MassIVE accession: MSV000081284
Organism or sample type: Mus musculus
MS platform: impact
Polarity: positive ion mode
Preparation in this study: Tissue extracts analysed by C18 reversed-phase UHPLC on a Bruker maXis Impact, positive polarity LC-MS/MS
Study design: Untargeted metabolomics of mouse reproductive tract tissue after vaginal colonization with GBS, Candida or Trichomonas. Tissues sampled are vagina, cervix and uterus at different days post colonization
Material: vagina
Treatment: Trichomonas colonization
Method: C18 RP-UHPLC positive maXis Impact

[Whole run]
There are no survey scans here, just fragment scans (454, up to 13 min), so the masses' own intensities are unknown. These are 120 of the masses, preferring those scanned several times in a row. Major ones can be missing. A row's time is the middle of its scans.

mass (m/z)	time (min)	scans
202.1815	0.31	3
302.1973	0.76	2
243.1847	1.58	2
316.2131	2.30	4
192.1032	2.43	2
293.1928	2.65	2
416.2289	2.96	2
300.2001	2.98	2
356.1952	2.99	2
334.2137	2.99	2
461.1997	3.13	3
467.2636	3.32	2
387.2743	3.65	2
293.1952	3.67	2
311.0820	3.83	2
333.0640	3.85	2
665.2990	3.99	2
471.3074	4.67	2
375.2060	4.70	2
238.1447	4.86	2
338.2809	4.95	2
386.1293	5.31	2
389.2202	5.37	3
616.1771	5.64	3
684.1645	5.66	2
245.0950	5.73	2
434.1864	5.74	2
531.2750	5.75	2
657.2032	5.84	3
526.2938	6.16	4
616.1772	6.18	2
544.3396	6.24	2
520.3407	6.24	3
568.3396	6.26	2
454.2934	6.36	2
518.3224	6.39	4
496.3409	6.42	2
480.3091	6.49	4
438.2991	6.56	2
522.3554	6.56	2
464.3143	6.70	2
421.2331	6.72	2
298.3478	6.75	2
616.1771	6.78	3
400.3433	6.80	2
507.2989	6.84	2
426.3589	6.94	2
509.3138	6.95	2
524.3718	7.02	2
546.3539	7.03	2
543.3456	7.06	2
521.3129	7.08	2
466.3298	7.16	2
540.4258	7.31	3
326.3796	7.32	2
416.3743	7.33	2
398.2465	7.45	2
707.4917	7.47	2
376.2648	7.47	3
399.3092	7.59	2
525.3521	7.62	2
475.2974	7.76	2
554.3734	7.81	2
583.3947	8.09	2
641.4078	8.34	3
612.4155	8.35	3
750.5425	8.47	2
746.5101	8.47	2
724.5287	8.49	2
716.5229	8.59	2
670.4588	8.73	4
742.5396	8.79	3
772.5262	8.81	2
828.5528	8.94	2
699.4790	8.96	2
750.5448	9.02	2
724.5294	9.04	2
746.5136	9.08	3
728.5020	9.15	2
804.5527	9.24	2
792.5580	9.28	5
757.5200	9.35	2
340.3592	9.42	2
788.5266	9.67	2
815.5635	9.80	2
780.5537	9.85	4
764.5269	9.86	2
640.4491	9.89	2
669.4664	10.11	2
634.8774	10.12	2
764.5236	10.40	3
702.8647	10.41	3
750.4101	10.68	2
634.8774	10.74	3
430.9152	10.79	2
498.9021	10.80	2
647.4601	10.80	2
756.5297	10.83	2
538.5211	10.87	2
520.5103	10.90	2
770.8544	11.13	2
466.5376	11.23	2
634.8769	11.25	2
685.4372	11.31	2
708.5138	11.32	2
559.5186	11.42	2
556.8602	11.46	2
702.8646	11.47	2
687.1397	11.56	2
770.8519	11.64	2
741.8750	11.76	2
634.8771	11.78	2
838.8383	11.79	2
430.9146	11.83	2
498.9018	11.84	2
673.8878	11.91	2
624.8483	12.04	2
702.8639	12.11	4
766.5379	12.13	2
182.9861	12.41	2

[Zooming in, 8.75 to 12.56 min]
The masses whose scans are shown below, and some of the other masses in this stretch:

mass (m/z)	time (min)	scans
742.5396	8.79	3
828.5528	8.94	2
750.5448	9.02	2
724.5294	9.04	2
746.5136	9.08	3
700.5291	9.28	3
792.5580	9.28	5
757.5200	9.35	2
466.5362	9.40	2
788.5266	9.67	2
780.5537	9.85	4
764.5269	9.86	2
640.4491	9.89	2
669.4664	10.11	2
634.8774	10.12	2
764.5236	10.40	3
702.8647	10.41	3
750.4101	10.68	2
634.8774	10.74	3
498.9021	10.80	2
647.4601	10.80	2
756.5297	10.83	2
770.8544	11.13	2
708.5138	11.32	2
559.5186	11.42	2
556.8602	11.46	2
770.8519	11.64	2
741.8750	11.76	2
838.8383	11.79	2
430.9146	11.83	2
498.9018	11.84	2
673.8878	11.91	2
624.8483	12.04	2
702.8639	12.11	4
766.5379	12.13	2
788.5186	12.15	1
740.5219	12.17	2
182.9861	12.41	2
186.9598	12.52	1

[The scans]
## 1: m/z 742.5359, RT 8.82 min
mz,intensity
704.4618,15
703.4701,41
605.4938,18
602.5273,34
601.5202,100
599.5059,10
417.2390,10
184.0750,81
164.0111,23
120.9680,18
Ion formula C41H77NO8P+; adduct and structure open.

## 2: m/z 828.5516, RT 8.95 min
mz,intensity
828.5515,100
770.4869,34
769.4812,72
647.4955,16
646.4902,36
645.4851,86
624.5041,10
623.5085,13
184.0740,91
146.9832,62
Mass differences fit C3H9N to 769.4812. Formula: undetermined. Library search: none.

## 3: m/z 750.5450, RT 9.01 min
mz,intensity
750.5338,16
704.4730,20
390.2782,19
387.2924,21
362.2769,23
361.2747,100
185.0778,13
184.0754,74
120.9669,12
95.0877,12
Ion formula C43H77NO7P+; adduct and structure open.

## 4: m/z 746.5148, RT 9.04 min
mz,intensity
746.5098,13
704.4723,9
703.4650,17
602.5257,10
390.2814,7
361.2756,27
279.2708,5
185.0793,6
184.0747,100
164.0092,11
Ion formula probably C41H74NNaO7P+.
Peak formulas, by exact mass: 164.0092 C2H8NNaO4P+; 279.2708 C19H35O+; 703.4650 C38H67NNaO7P+•; 704.4723 C38H68NNaO7P+ loss of C3H6; 746.5098 C41H74NNaO7P+ (precursor)

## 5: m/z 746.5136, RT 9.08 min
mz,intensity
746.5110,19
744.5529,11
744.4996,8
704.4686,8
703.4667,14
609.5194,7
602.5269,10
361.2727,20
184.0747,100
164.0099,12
Ion formula probably C41H74NNaO7P+.
Peak formulas, by exact mass: 164.0099 C2H8NNaO4P+; 361.2727 C21H38NaO3+; 704.4686 C38H68NNaO7P+ loss of C3H6; 746.5110 C41H74NNaO7P+ (precursor)

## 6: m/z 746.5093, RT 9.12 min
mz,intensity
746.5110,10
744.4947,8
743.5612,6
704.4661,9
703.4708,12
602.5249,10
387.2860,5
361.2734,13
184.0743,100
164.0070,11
Ion formula probably C41H74NNaO7P+.
Peak formulas, by exact mass: 361.2734 C21H38NaO3+; 703.4708 C39H69NaO7P+ loss of C2H5N; 704.4661 C38H68NNaO7P+ loss of C3H6; 746.5110 C41H74NNaO7P+ (precursor)

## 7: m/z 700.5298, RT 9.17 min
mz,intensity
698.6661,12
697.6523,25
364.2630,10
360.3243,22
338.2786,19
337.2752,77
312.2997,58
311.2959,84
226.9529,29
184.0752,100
Ion formula probably C39H75NO7P+. Likely class: Glycerophospholipids.
Peak formulas, by exact mass: 184.0752 C5H15NO4P+; 311.2959 C20H39O2+; 337.2752 C21H37O3+; 364.2630 C18H39NO4P+

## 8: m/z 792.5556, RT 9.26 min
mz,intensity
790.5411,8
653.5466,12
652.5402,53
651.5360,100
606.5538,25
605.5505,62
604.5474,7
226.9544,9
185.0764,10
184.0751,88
Ion formula C45H79NO8P+; adduct and structure open.
Peak formulas, by exact mass: 184.0751 C5H15NO4P+

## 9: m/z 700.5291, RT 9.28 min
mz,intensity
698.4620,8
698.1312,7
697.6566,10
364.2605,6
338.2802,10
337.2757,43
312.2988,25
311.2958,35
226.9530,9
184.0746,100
Ion formula probably C39H75NO7P+.
Peak formulas, by exact mass: 184.0746 C5H15NO4P+; 311.2958 C20H39O2+; 337.2757 C21H37O3+

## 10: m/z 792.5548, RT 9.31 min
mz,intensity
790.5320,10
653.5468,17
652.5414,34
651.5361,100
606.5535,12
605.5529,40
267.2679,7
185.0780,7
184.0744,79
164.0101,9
Ion formula C45H79NO8P+; adduct and structure open. Likely class: Glycerophospholipids.
Peak formulas, by exact mass: 184.0744 C5H15NO4P+; 605.5529 C39H73O4+

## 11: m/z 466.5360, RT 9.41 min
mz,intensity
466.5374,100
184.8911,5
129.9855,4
Reads as inorganic or metal-containing ion.

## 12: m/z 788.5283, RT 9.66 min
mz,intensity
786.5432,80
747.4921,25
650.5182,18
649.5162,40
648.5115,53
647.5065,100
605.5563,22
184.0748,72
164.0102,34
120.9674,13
Ion formula probably C45H75NO8P+.

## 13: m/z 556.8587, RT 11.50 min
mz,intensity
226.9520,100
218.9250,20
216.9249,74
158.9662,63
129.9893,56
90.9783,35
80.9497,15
Reads as inorganic or metal-containing ion.

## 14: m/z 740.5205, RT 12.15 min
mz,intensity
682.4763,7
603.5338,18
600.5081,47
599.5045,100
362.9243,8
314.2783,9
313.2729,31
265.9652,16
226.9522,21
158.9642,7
Ion formula C41H75NO8P+; adduct and structure open. A better scan would help confirm this.

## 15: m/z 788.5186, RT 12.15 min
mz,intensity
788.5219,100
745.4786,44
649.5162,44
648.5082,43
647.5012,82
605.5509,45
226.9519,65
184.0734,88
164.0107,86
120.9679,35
Ion formula probably C43H76NNaO8P+. Another ion of the same compound would help confirm this.

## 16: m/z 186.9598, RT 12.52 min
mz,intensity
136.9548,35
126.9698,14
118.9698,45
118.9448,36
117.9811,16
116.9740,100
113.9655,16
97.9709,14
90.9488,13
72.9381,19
Reads as inorganic or metal-containing ion.

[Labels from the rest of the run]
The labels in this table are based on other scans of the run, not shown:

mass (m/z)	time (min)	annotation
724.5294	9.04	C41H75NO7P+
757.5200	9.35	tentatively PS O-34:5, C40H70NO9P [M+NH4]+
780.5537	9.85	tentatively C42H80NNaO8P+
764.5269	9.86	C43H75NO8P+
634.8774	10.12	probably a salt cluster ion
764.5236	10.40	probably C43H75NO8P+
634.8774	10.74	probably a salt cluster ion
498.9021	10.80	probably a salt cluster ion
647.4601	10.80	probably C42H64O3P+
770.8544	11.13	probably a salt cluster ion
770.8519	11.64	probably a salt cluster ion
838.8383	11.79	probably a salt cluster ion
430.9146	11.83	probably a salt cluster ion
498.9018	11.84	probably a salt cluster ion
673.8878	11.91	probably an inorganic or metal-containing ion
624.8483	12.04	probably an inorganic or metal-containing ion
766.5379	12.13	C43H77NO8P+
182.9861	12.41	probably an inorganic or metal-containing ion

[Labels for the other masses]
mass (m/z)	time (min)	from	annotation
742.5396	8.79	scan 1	probably C41H77NO8P+
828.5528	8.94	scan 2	unassigned
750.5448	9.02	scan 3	probably C43H77NO7P+
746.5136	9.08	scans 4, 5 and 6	tentatively C41H74NNaO7P+
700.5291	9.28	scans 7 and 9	tentatively C39H75NO7P+
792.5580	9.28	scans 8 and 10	C45H79NO8P+
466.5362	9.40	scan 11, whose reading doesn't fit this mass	unassigned
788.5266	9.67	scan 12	tentatively C45H75NO8P+
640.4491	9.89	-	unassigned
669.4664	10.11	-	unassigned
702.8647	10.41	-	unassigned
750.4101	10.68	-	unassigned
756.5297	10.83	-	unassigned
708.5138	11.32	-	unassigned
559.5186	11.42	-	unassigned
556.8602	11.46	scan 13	probably an inorganic or metal-containing ion
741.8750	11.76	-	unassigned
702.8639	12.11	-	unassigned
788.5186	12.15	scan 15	tentatively C43H76NNaO8P+
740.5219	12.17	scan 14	probably C41H75NO8P+
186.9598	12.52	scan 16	probably an inorganic or metal-containing ion